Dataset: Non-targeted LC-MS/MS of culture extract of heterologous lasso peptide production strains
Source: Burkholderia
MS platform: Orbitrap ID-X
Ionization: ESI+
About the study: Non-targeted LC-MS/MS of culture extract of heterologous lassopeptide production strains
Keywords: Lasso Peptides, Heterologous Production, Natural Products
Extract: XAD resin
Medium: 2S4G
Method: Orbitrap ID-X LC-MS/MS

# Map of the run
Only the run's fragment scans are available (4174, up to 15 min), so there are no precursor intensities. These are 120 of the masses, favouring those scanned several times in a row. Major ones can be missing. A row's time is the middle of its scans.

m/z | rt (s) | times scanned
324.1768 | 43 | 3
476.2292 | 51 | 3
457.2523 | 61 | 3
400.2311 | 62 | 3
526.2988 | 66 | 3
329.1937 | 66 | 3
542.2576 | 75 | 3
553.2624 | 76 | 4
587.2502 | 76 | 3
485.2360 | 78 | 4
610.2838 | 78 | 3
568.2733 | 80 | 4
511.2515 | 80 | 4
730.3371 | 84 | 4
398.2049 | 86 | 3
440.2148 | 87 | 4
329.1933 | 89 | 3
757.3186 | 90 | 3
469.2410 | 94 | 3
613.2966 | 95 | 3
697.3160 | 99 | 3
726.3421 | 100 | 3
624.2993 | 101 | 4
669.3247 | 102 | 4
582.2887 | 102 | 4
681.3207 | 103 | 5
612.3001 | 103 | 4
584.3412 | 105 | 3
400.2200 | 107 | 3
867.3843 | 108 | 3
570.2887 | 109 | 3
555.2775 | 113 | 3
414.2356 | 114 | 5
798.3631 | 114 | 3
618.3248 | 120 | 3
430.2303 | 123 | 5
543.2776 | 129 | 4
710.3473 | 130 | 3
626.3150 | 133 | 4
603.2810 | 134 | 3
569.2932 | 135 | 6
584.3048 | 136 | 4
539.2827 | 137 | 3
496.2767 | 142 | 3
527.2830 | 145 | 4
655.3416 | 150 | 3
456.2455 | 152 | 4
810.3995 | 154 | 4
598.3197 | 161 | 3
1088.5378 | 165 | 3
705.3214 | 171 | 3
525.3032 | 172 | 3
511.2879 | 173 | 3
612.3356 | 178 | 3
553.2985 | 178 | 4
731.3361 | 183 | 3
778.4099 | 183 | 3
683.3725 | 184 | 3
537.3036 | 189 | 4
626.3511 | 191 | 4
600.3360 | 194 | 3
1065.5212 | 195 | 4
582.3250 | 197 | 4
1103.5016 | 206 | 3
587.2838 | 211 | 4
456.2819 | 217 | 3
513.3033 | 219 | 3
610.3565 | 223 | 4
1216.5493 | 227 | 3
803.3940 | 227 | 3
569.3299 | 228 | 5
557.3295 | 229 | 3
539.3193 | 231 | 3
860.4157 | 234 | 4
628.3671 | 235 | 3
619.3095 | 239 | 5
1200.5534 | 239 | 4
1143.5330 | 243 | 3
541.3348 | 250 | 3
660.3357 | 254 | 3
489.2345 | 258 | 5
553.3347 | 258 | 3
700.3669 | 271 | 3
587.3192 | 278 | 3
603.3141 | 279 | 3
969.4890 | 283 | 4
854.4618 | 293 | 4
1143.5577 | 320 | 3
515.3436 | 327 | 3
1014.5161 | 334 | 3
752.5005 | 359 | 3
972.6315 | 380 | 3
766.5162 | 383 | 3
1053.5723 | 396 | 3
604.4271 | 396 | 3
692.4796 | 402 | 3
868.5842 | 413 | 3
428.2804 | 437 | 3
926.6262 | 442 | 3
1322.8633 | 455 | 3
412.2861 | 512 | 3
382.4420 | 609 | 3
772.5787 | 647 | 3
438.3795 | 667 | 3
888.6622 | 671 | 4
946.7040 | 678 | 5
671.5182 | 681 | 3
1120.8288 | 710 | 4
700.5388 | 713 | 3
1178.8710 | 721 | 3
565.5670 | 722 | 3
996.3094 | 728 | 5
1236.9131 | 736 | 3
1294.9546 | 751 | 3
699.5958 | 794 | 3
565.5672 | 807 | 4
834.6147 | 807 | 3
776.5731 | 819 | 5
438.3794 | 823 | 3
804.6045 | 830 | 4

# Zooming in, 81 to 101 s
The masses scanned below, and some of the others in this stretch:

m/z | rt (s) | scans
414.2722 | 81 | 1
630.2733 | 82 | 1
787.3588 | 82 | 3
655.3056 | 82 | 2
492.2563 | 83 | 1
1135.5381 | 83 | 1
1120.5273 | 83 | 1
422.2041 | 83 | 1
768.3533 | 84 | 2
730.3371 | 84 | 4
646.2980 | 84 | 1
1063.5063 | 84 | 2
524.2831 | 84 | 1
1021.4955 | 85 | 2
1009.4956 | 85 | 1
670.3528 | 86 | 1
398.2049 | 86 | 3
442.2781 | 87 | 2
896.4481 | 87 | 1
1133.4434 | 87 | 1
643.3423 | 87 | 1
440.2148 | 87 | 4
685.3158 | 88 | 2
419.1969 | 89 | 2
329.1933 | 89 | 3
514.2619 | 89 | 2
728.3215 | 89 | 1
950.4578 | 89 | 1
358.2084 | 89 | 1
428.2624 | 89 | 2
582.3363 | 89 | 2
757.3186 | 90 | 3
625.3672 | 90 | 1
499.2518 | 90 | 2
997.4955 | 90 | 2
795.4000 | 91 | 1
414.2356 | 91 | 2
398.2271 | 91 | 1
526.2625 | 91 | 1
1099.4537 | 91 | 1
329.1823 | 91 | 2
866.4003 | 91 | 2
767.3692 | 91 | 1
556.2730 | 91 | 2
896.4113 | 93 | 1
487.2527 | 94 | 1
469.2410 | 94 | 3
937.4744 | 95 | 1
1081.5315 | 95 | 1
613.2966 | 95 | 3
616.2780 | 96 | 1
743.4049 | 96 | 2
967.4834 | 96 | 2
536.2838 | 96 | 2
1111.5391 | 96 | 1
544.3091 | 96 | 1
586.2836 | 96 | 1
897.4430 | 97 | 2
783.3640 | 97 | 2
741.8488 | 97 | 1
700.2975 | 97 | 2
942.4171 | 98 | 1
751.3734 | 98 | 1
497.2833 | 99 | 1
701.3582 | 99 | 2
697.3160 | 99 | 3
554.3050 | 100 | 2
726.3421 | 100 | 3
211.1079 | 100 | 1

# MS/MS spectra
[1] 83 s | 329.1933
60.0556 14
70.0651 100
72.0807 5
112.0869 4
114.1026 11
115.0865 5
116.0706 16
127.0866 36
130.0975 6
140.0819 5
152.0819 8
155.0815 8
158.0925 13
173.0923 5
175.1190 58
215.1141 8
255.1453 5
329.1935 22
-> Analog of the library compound (CCC(C)C(N)C(=O)N1CCCC1C(=O)NC(CCCN=C(N)N)C(=O)O); mass difference -56.0626, -C4H8. 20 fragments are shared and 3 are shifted. Likely C13H24N6O4, observed as [M+H]+. Treat the relationship as a lead only.
Peak formulas, by exact mass: 70.0651 = C4H8N+ | 72.0807 = C4H10N+ | 112.0869 = C5H10N3+ | 114.1026 = C5H12N3+ | 115.0865 = C5H11N2O+ | 116.0706 = C5H10NO2+ | 130.0975 = C5H12N3O+ | 140.0819 = C6H10N3O+ | 158.0925 = C6H12N3O2+ | 173.0923 = C7H13N2O3+ | 175.1190 = C6H15N4O2+ | 255.1453 = C11H19N4O3+ (C2H6N2O lost) | 329.1935 = C13H25N6O4+ (precursor)

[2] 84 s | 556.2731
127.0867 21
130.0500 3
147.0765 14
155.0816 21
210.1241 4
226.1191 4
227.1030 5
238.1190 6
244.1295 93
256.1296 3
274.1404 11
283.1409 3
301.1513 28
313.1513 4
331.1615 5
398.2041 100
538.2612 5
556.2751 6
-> Ion formula probably C23H38N7O9+. (p = 0.59).
Peak formulas, by exact mass: 147.0765 = C5H11N2O3+ | 226.1191 = C10H16N3O3+ | 227.1030 = C10H15N2O4+ | 238.1190 = C11H16N3O3+ | 244.1295 = C10H18N3O4+ | 301.1513 = C12H21N4O5+ | 313.1513 = C13H21N4O5+ | 331.1615 = C13H23N4O6+ | 398.2041 = C17H28N5O6+ | 538.2612 = C23H36N7O8+ (H2O lost) | 556.2751 = C23H38N7O9+ (precursor)

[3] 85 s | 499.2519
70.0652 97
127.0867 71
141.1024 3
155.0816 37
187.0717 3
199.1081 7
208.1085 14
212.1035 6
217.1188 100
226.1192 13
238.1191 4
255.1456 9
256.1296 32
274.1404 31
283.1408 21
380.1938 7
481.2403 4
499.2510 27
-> C21H35N6O8+; most likely C21H34N6O8 as [M+H]+. No structure assigned. (p = 0.99). Class: Polypeptides.
Structure candidates for C21H34N6O8 [M+H]+, most likely first: CC(NC(=O)C1CCCN1C(=O)CN)C(=O)NCC(=O)N1CCCC1C(=O)NC(C(=O)O)C(C)O (in silico) (0.11) | something else (0.89)
Peak formulas, by exact mass: 70.0652 = C4H8N+ | 199.1081 = C9H15N2O3+ | 208.1085 = C10H14N3O2+ | 212.1035 = C9H14N3O3+ | 226.1192 = C10H16N3O3+ | 238.1191 = C11H16N3O3+ | 255.1456 = C11H19N4O3+ | 256.1296 = C11H18N3O4+ | 274.1404 = C11H20N3O5+ | 283.1408 = C12H19N4O4+ | 380.1938 = C17H26N5O5+ | 499.2510 = C21H35N6O8+ (precursor)

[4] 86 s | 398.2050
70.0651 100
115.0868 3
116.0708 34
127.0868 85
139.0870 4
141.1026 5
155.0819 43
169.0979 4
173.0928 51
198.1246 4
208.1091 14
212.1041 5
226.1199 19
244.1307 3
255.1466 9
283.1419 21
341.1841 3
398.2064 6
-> [M+H]+ of C17H27N5O6; probably CC(NC(=O)C1CCCN1C(=O)CN)C(=O)NCC(=O)N1CCCC1C(=O)O or a near isomer. (p = 0.79). Class: Polypeptides.
Peak formulas, by exact mass: 70.0651 = C4H8N+ | 116.0708 = C5H10NO2+ | 141.1026 = C7H13N2O+ | 173.0928 = C7H13N2O3+ | 226.1199 = C12H18O4+• | 398.2064 = C17H28N5O6+ (precursor)

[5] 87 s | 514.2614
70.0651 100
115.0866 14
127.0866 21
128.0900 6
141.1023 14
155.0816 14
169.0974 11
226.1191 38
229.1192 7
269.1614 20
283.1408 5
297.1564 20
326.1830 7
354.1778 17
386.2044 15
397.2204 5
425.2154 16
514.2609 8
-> C21H36N7O8+; most likely C21H35N7O8 as [M+H]+. No structure assigned. (p = 0.98). Class: Polypeptides.
Peak formulas, by exact mass: 70.0651 = C4H8N+ | 115.0866 = C5H11N2O+ | 141.1023 = C7H13N2O+ | 169.0974 = C8H13N2O2+ | 226.1191 = C10H16N3O3+ | 269.1614 = C12H21N4O3+ | 283.1408 = C12H19N4O4+ | 297.1564 = C13H21N4O4+ | 326.1830 = C14H24N5O4+ | 354.1778 = C15H24N5O5+ | 386.2044 = C16H28N5O6+ | 397.2204 = C17H29N6O5+ | 425.2154 = C18H29N6O6+ (C3H7NO2 lost) | 514.2609 = C21H36N7O8+ (precursor)

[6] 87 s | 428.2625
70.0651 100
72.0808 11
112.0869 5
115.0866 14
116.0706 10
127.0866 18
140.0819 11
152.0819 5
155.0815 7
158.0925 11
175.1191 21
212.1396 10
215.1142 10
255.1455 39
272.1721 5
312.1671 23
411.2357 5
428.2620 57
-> C18H34N7O5+; most likely C18H33N7O5 as [M+H]+. No structure assigned. (p = 0.96). Class: Polypeptides.
Peak formulas, by exact mass: 70.0651 = C4H8N+ | 72.0808 = C4H10N+ | 112.0869 = C5H10N3+ | 115.0866 = C5H11N2O+ | 116.0706 = C5H10NO2+ | 140.0819 = C6H10N3O+ | 152.0819 = C7H10N3O+ | 158.0925 = C6H12N3O2+ | 175.1191 = C6H15N4O2+ | 212.1396 = C10H18N3O2+ | 215.1142 = C8H15N4O3+ | 255.1455 = C11H19N4O3+ | 272.1721 = C11H22N5O3+ | 312.1671 = C13H22N5O4+ | 411.2357 = C18H31N6O5+ (NH3 lost) | 428.2620 = C18H34N7O5+ (precursor)

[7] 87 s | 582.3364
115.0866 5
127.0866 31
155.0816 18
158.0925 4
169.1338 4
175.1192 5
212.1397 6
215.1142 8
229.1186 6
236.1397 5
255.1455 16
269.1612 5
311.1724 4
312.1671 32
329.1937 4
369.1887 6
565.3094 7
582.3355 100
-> C25H44N9O7+; most likely C25H43N9O7 as [M+H]+. No structure assigned. (p = 0.99). Class: Polypeptides.
Peak formulas, by exact mass: 115.0866 = C5H11N2O+ | 158.0925 = C6H12N3O2+ | 169.1338 = C9H17N2O+ | 175.1192 = C6H15N4O2+ | 212.1397 = C10H18N3O2+ | 215.1142 = C8H15N4O3+ | 229.1186 = C10H17N2O4+ | 236.1397 = C12H18N3O2+ | 255.1455 = C11H19N4O3+ | 269.1612 = C12H21N4O3+ | 329.1937 = C13H25N6O4+ | 369.1887 = C15H25N6O5+ | 565.3094 = C25H41N8O7+ (NH3 lost) | 582.3355 = C25H44N9O7+ (precursor)

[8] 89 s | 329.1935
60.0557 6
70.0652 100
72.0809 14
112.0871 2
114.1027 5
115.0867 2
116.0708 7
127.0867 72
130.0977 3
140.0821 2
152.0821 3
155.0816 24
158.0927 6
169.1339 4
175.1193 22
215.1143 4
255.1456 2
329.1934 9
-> C13H25N6O4+; most likely C13H24N6O4 as [M+H]+. No structure assigned. (p = 0.96). Class: Polypeptides.
Structure candidates for C13H24N6O4 [M+H]+, most likely first: H-Gly-Pro-Arg-OH, NCC(=O)N1CCCC1C(=O)NC(CCCN=C(N)N)C(=O)O (0.42) | prolylglycylarginine, NC(N)=NCCCC(NC(=O)CNC(=O)C1CCCN1)C(=O)O (0.04) | something else (0.54)
Peak formulas, by exact mass: 70.0652 = C4H8N+ | 72.0809 = C4H10N+ | 114.1027 = C5H12N3+ | 116.0708 = C5H10NO2+ | 158.0927 = C6H12N3O2+ | 175.1193 = C6H15N4O2+ | 329.1934 = C13H25N6O4+ (precursor)

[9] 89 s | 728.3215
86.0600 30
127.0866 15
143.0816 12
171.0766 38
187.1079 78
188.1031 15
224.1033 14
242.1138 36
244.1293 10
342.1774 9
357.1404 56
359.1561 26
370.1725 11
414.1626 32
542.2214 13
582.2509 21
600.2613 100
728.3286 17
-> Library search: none. Ranked ion formulas (unconfirmed): C37H50N3O10S+, score 0.29. Fragments with one fitting formula: 171.0766 C7H11N2O3+, 143.0816 C6H11N2O2+, 86.0600 C4H8NO+.

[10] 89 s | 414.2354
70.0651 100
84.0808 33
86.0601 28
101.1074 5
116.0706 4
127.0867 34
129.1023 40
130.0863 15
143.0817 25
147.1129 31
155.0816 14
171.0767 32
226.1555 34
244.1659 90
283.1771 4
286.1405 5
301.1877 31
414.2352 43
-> [M+H]+ of C18H31N5O6; a weak lead is NCCCCC(NC(=O)C1CCCN1C(=O)CNC(=O)C1CC(O)CN1)C(=O)O or something close to it. (p = 0.64). Class: Polypeptides.
Peak formulas, by exact mass: 70.0651 = C4H8N+ | 84.0808 = C5H10N+ | 86.0601 = C4H8NO+ | 101.1074 = C5H13N2+ | 116.0706 = C5H10NO2+ | 129.1023 = C6H13N2O+ | 130.0863 = C6H12NO2+ | 143.0817 = C6H11N2O2+ | 147.1129 = C6H15N2O2+ | 171.0767 = C7H11N2O3+ | 226.1555 = C11H20N3O2+ | 244.1659 = C11H22N3O3+ | 283.1771 = C13H23N4O3+ | 286.1405 = C12H20N3O5+ | 301.1877 = C13H25N4O4+ | 414.2352 = C18H32N5O6+ (precursor)

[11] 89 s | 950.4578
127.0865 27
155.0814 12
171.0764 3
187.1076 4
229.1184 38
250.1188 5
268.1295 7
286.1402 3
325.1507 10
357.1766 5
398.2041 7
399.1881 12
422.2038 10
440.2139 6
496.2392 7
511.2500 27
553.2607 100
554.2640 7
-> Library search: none. Formula: undetermined.

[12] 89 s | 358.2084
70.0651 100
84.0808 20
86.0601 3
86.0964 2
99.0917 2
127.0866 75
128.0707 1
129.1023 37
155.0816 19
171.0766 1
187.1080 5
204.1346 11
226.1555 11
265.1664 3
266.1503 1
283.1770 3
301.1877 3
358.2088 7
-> C15H28N5O5+; most likely C15H27N5O5 as [M+H]+. No structure assigned. (p = 0.99). Class: Polypeptides.
Peak formulas, by exact mass: 70.0651 = C4H8N+ | 84.0808 = C5H10N+ | 129.1023 = C6H13N2O+ | 187.1080 = C8H15N2O3+ | 204.1346 = C8H18N3O3+ | 226.1555 = C11H20N3O2+ | 358.2088 = C15H28N5O5+ (precursor)

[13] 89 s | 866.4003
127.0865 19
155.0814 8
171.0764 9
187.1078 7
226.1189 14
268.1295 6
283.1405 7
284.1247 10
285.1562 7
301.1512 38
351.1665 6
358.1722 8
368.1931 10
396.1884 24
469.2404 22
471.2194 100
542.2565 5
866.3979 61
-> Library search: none. Formula: undetermined. Fragments with one fitting formula: 171.0764 C7H11N2O3+.

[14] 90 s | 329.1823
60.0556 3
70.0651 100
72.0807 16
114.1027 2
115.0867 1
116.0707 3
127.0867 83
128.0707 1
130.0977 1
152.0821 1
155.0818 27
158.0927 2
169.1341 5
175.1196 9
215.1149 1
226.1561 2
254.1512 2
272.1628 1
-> C14H25N4O5+; most likely C14H24N4O5 as [M+H]+. No structure assigned. (p = 0.97). Class: Polypeptides.
Structure candidates for C14H24N4O5 [M+H]+, most likely first: CC(C)C(NC(=O)C1CCCN1C(=O)CN)C(=O)NCC(=O)O (in silico) (0.20) | something else (0.80)
Peak formulas, by exact mass: 70.0651 = C4H8N+ | 72.0807 = C4H10N+ | 169.1341 = C9H17N2O+ | 175.1196 = C6H15N4O2+

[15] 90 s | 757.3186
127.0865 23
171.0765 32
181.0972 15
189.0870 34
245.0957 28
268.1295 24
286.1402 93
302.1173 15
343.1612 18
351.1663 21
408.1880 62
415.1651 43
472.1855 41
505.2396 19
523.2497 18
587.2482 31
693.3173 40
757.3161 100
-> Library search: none. Ranked ion formulas (unconfirmed): C38H49N2O14+, score 0.09. Fragments with one fitting formula: 171.0765 C7H11N2O3+.

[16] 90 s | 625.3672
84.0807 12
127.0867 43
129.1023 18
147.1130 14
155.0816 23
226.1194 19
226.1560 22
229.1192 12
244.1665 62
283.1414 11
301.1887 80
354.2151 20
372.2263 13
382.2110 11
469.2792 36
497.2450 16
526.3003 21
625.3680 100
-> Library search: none. Formula: undetermined. Fragments with one fitting formula: 147.1130 C6H15N2O2+, 129.1023 C6H13N2O+, 84.0807 C5H10N+.

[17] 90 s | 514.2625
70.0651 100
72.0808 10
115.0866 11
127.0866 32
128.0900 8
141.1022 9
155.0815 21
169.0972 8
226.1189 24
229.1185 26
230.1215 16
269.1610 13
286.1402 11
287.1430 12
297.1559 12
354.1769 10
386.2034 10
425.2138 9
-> C21H36N7O8+; most likely C21H35N7O8 as [M+H]+. No structure assigned. (p = 0.98). Class: Polypeptides.
Peak formulas, by exact mass: 70.0651 = C4H8N+ | 72.0808 = C4H10N+ | 115.0866 = C5H11N2O+ | 141.1022 = C7H13N2O+ | 169.0972 = C8H13N2O2+ | 226.1189 = C10H16N3O3+ | 229.1185 = C10H17N2O4+ | 269.1610 = C12H21N4O3+ | 286.1402 = C12H20N3O5+ | 297.1559 = C13H21N4O4+ | 354.1769 = C15H24N5O5+ | 386.2034 = C16H28N5O6+ | 425.2138 = C18H29N6O6+ (C3H7NO2 lost)

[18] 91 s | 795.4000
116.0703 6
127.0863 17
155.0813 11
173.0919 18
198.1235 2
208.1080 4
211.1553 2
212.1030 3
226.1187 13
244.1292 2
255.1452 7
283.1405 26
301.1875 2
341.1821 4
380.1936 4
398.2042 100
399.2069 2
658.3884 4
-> Comes out with scan 4, and the two masses fit one molecule, C17H27N5O6, as [M+H]+ there and [2M+H]+ here. [2M+H]+ of C17H27N5O6; a weak lead is CC(NC(=O)C1CCCN1C(=O)CN)C(=O)NCC(=O)N1CCCC1C(=O)O or something close to it. (p = 0.70). Class: Polypeptides. Another ion of the same compound would help confirm this.
Peak formulas, by exact mass: 116.0703 = C5H10NO2+ | 173.0919 = C7H13N2O3+ | 208.1080 = C10H14N3O2+ | 226.1187 = C10H16N3O3+ | 255.1452 = C11H19N4O3+ | 658.3884 = C28H52N9O9+

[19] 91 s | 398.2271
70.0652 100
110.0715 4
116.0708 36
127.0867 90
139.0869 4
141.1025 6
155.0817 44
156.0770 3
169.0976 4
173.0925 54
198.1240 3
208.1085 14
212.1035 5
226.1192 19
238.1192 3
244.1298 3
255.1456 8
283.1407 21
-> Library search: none. Formula: undetermined. Fragments with one fitting formula: 173.0925 C7H13N2O3+, 141.1025 C7H13N2O+, 116.0708 C5H10NO2+, 70.0652 C4H8N+. Commonly read as 70.0652 (proline immonium), though other structures fit.

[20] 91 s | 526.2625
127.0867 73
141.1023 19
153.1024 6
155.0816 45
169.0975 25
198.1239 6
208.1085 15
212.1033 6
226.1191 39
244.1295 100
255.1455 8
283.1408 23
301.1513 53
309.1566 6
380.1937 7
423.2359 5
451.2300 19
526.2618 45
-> [M+H]+ of C22H35N7O8; a weak lead is CC(NC(=O)C1CCCN1C(=O)CN)C(=O)NCC(=O)N1CCCC1C(=O)NC(C)C(=O)NCC(=O)O or something close to it. (p = 0.52). Class: Polypeptides.
Structure candidates for C22H35N7O8 [M+H]+, most likely first: CC(NC(=O)C1CCCN1C(=O)CN)C(=O)NCC(=O)N1CCCC1C(=O)NC(C)C(=O)NCC(=O)O (0.26) | something else (0.74)
Peak formulas, by exact mass: 141.1023 = C7H13N2O+ | 153.1024 = C8H13N2O+ | 169.0975 = C8H13N2O2+ | 198.1239 = C9H16N3O2+ | 208.1085 = C10H14N3O2+ | 212.1033 = C9H14N3O3+ | 226.1191 = C10H16N3O3+ | 244.1295 = C10H18N3O4+ | 255.1455 = C11H19N4O3+ | 283.1408 = C12H19N4O4+ | 301.1513 = C12H21N4O5+ | 309.1566 = C14H21N4O4+ | 380.1937 = C17H26N5O5+ | 423.2359 = C19H31N6O5+ | 451.2300 = C20H31N6O6+ (C2H5NO2 lost) | 526.2618 = C22H36N7O8+ (precursor)

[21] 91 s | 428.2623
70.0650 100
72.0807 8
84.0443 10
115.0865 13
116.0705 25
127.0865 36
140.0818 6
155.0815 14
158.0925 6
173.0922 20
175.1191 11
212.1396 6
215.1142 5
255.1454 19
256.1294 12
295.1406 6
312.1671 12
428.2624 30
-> C18H34N7O5+; most likely C18H33N7O5 as [M+H]+. No structure assigned. (p = 0.94). Class: Polypeptides.
Structure candidates for C18H33N7O5 [M+H]+, most likely first: CC(C)C(N)C(=O)NCC(=O)N1CCCC1C(=O)NC(CCCNC(=N)N)C(=O)O (in silico) (0.11) | something else (0.89)
Peak formulas, by exact mass: 70.0650 = C4H8N+ | 72.0807 = C4H10N+ | 84.0443 = C4H6NO+ | 115.0865 = C5H11N2O+ | 116.0705 = C5H10NO2+ | 140.0818 = C6H10N3O+ | 158.0925 = C6H12N3O2+ | 173.0922 = C7H13N2O3+ | 175.1191 = C6H15N4O2+ | 212.1396 = C10H18N3O2+ | 215.1142 = C8H15N4O3+ | 255.1454 = C11H19N4O3+ | 256.1294 = C11H18N3O4+ | 295.1406 = C13H19N4O4+ | 312.1671 = C13H22N5O4+ | 428.2624 = C18H34N7O5+ (precursor)

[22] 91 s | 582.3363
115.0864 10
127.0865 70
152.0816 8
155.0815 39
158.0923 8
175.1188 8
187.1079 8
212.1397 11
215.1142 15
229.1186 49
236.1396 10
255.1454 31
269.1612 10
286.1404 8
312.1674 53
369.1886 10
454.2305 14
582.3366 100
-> C25H44N9O7+; most likely C25H43N9O7 as [M+H]+. No structure assigned. (p = 0.99). Class: Polypeptides.
Peak formulas, by exact mass: 115.0864 = C5H11N2O+ | 152.0816 = C7H10N3O+ | 158.0923 = C6H12N3O2+ | 175.1188 = C6H15N4O2+ | 187.1079 = C8H15N2O3+ | 212.1397 = C10H18N3O2+ | 215.1142 = C8H15N4O3+ | 229.1186 = C10H17N2O4+ | 236.1396 = C12H18N3O2+ | 255.1454 = C11H19N4O3+ | 269.1612 = C12H21N4O3+ | 369.1886 = C15H25N6O5+ | 454.2305 = C20H32N5O7+ | 582.3366 = C25H44N9O7+ (precursor)

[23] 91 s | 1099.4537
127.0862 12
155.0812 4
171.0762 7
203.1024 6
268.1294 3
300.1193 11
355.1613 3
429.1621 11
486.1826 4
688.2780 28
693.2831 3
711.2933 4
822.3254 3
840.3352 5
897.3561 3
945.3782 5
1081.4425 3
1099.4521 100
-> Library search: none. Formula: undetermined. Neutral losses: H2O to 1081.4425. Fragments with one fitting formula: 171.0762 C7H11N2O3+.

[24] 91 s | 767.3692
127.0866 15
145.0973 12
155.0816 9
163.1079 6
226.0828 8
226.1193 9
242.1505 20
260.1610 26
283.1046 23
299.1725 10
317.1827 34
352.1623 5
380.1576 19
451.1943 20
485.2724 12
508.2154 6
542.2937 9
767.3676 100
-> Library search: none. Formula: undetermined. Fragments with one fitting formula: 163.1079 C6H15N2O3+, 145.0973 C6H13N2O2+.

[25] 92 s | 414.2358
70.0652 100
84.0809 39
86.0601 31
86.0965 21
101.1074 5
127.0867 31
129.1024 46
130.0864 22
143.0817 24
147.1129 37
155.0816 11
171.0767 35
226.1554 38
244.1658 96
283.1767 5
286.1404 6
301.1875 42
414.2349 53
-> [M+H]+ of C18H31N5O6; a weak lead is NCCCCC(NC(=O)C1CCCN1C(=O)CNC(=O)C1CC(O)CN1)C(=O)O or something close to it. (p = 0.64). Class: Polypeptides.
Peak formulas, by exact mass: 70.0652 = C4H8N+ | 84.0809 = C5H10N+ | 86.0601 = C4H8NO+ | 86.0965 = C5H12N+ | 101.1074 = C5H13N2+ | 129.1024 = C6H13N2O+ | 130.0864 = C6H12NO2+ | 143.0817 = C6H11N2O2+ | 147.1129 = C6H15N2O2+ | 171.0767 = C7H11N2O3+ | 226.1554 = C11H20N3O2+ | 244.1658 = C11H22N3O3+ | 283.1767 = C13H23N4O3+ | 286.1404 = C12H20N3O5+ | 301.1875 = C13H25N4O4+ | 414.2349 = C18H32N5O6+ (precursor)

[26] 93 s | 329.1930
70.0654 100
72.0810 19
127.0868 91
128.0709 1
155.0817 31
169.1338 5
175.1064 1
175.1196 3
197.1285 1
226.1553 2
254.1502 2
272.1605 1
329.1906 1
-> C13H25N6O4+; most likely C13H24N6O4 as [M+H]+. No structure assigned. (p = 0.95). Class: Polypeptides.
Structure candidates for C13H24N6O4 [M+H]+, most likely first: H-Gly-Pro-Arg-OH, NCC(=O)N1CCCC1C(=O)NC(CCCN=C(N)N)C(=O)O (0.11) | something else (0.89)
Peak formulas, by exact mass: 70.0654 = C4H8N+ | 72.0810 = C4H10N+ | 169.1338 = C9H17N2O+ | 329.1906 = C13H25N6O4+ (precursor)

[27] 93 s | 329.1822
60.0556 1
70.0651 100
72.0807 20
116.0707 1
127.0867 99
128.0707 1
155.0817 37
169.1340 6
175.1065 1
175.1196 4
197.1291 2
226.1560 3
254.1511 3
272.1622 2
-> C14H25N4O5+; most likely C14H24N4O5 as [M+H]+. No structure assigned. (p = 0.99). Class: Polypeptides.
Structure candidates for C14H24N4O5 [M+H]+, most likely first: CC(C)C(NC(=O)C1CCCN1C(=O)CN)C(=O)NCC(=O)O (in silico) (0.20) | something else (0.80)
Peak formulas, by exact mass: 70.0651 = C4H8N+ | 72.0807 = C4H10N+ | 169.1340 = C9H17N2O+

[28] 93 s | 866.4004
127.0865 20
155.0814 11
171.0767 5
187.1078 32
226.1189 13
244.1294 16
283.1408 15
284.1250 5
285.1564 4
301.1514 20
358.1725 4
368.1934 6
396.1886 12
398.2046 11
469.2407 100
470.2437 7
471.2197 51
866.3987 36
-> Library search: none. Formula: undetermined. Fragments with one fitting formula: 171.0767 C7H11N2O3+.

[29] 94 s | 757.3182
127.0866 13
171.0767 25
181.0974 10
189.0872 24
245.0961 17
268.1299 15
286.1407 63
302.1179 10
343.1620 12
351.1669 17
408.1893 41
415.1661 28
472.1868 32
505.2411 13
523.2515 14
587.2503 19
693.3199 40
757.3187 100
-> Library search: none. Formula: undetermined. Fragments with one fitting formula: 171.0767 C7H11N2O3+.

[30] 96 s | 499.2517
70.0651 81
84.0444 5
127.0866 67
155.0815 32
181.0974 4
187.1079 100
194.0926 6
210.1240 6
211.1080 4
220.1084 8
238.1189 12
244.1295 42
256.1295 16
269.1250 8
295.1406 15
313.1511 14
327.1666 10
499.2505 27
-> C21H35N6O8+; most likely C21H34N6O8 as [M+H]+. No structure assigned. (p = 0.99). Class: Polypeptides.
Structure candidates for C21H34N6O8 [M+H]+, most likely first: CC(NC(=O)C1CCCN1C(=O)CNC(=O)C(NC(=O)C1CCCN1C(=O)CN)C(C)O)C(=O)O (in silico) (0.18) | something else (0.82)
Peak formulas, by exact mass: 70.0651 = C4H8N+ | 84.0444 = C4H6NO+ | 181.0974 = C9H13N2O2+ | 187.1079 = C8H15N2O3+ | 194.0926 = C9H12N3O2+ | 210.1240 = C10H16N3O2+ | 211.1080 = C10H15N2O3+ | 220.1084 = C11H14N3O2+ | 238.1189 = C11H16N3O3+ | 244.1295 = C10H18N3O4+ | 256.1295 = C11H18N3O4+ | 269.1250 = C11H17N4O4+ | 295.1406 = C13H19N4O4+ | 313.1511 = C13H21N4O5+ | 327.1666 = C14H23N4O5+ | 499.2505 = C21H35N6O8+ (precursor)

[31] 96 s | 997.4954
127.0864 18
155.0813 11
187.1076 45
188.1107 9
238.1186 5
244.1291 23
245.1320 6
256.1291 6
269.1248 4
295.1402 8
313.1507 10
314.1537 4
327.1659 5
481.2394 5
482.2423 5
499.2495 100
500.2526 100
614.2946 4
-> Comes out with scan 3, and the two masses fit one molecule, C21H34N6O8, as [M+H]+ there and [2M+H]+ here. That would make the ion C42H69N12O16+.
Peak formulas, by exact mass: 187.1076 = C8H15N2O3+ | 238.1186 = C11H16N3O3+ | 244.1291 = C10H18N3O4+ | 256.1291 = C11H18N3O4+

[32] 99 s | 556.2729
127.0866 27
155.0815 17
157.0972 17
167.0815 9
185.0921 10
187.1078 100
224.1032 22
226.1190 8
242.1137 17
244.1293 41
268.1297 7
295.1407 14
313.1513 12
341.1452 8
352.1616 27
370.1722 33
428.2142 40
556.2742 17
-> C23H38N7O9+; most likely C23H37N7O9 as [M+H]+. No structure assigned. (p = 0.95). Class: Polypeptides.
Structure candidates for C23H37N7O9 [M+H]+, most likely first: CC(N)C(=O)NCC(=O)N1CCCC1C(=O)NC(CO)C(=O)NCC(=O)N1CCCC1C(=O)NC(C)C(=O)O (in silico) (0.11) | something else (0.89)
Peak formulas, by exact mass: 157.0972 = C7H13N2O2+ | 167.0815 = C8H11N2O2+ | 185.0921 = C8H13N2O3+ | 187.1078 = C8H15N2O3+ | 224.1032 = C10H14N3O3+ | 226.1190 = C10H16N3O3+ | 242.1137 = C10H16N3O4+ | 244.1293 = C10H18N3O4+ | 295.1407 = C13H19N4O4+ | 313.1513 = C13H21N4O5+ | 341.1452 = C14H21N4O6+ | 370.1722 = C15H24N5O6+ | 428.2142 = C18H30N5O7+ | 556.2742 = C23H38N7O9+ (precursor)

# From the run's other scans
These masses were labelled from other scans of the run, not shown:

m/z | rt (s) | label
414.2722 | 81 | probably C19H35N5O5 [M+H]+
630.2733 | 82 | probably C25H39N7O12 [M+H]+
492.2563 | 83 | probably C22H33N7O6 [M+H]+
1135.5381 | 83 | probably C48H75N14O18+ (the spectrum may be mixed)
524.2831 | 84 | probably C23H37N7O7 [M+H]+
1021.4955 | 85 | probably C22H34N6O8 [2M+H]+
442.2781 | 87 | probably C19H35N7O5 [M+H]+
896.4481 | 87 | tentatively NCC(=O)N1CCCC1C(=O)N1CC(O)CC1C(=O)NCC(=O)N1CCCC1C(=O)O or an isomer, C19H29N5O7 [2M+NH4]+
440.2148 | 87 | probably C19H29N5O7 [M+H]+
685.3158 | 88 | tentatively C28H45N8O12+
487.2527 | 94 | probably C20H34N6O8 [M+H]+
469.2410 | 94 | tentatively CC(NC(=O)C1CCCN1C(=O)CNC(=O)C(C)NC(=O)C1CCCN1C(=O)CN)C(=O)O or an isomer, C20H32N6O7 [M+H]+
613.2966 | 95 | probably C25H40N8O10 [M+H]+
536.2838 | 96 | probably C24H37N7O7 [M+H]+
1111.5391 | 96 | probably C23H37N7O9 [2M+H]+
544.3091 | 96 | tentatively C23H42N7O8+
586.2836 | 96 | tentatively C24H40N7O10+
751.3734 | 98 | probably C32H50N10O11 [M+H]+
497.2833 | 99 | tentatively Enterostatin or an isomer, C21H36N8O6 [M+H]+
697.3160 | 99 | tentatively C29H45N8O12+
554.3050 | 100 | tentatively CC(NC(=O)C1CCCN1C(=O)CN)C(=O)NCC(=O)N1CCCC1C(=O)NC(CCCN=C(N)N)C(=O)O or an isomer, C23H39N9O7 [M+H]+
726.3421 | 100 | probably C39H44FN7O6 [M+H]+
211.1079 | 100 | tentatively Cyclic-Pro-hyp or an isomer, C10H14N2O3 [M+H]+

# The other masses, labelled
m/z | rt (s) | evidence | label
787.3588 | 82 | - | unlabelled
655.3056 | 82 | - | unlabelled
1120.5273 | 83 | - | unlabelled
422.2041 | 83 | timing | probably [M+H-H2O]+ of the molecule that gives 440.2148 (C19H29N5O7)
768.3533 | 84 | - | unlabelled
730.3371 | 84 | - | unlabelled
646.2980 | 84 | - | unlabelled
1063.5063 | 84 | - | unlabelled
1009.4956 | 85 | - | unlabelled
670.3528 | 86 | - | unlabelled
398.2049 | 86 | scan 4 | likely CC(NC(=O)C1CCCN1C(=O)CN)C(=O)NCC(=O)N1CCCC1C(=O)O or an isomer, C17H27N5O6 [M+H]+
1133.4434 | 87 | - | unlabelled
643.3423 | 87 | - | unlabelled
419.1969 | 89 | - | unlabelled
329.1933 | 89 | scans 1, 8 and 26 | probably C13H24N6O4 [M+H]+
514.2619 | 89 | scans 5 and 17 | probably C21H35N7O8 [M+H]+
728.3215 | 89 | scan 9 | unlabelled
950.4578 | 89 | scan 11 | unlabelled
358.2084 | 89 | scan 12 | probably C15H27N5O5 [M+H]+
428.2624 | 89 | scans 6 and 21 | probably C18H33N7O5 [M+H]+
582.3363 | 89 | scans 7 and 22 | probably C25H43N9O7 [M+H]+
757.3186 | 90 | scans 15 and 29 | unlabelled
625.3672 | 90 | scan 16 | unlabelled
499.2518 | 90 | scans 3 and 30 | probably C21H34N6O8 [M+H]+
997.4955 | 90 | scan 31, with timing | probably [2M+H]+ of the molecule that gives 499.2518 (C21H34N6O8)
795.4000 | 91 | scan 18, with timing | probably [2M+H]+ of the molecule that gives 398.2049 (C17H27N5O6)
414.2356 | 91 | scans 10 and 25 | tentatively NCCCCC(NC(=O)C1CCCN1C(=O)CNC(=O)C1CC(O)CN1)C(=O)O or an isomer, C18H31N5O6 [M+H]+
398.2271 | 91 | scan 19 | unlabelled
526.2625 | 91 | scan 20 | tentatively CC(NC(=O)C1CCCN1C(=O)CN)C(=O)NCC(=O)N1CCCC1C(=O)NC(C)C(=O)NCC(=O)O or an isomer, C22H35N7O8 [M+H]+
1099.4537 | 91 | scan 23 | unlabelled
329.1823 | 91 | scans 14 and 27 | probably C14H24N4O5 [M+H]+
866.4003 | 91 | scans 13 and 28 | unlabelled
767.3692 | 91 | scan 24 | unlabelled
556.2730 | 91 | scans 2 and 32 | probably C23H37N7O9 [M+H]+
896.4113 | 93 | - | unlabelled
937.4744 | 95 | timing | probably [2M+H]+ of the molecule that gives 469.2410 (C20H32N6O7)
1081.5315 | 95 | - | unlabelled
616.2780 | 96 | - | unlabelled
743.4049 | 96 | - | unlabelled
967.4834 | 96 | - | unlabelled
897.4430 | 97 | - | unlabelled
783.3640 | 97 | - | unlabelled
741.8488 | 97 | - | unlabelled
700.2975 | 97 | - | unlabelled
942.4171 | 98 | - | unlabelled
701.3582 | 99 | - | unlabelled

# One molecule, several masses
- At 86 s, 2 masses probably come from one molecule, likely CC(NC(=O)C1CCCN1C(=O)CN)C(=O)NCC(=O)N1CCCC1C(=O)O or an isomer (C17H27N5O6): 398.2049 [M+H]+ and 795.4000 [2M+H]+.
- At 87 s, 2 masses probably come from one molecule, C19H29N5O7: 440.2148 [M+H]+ and 422.2041 [M+H-H2O]+.
- At 90 s, 2 masses probably come from one molecule, C21H34N6O8: 499.2518 [M+H]+ and 997.4955 [2M+H]+.
- At 94 s, 2 masses probably come from one molecule, tentatively CC(NC(=O)C1CCCN1C(=O)CNC(=O)C(C)NC(=O)C1CCCN1C(=O)CN)C(=O)O or an isomer (C20H32N6O7): 469.2410 [M+H]+ and 937.4744 [2M+H]+.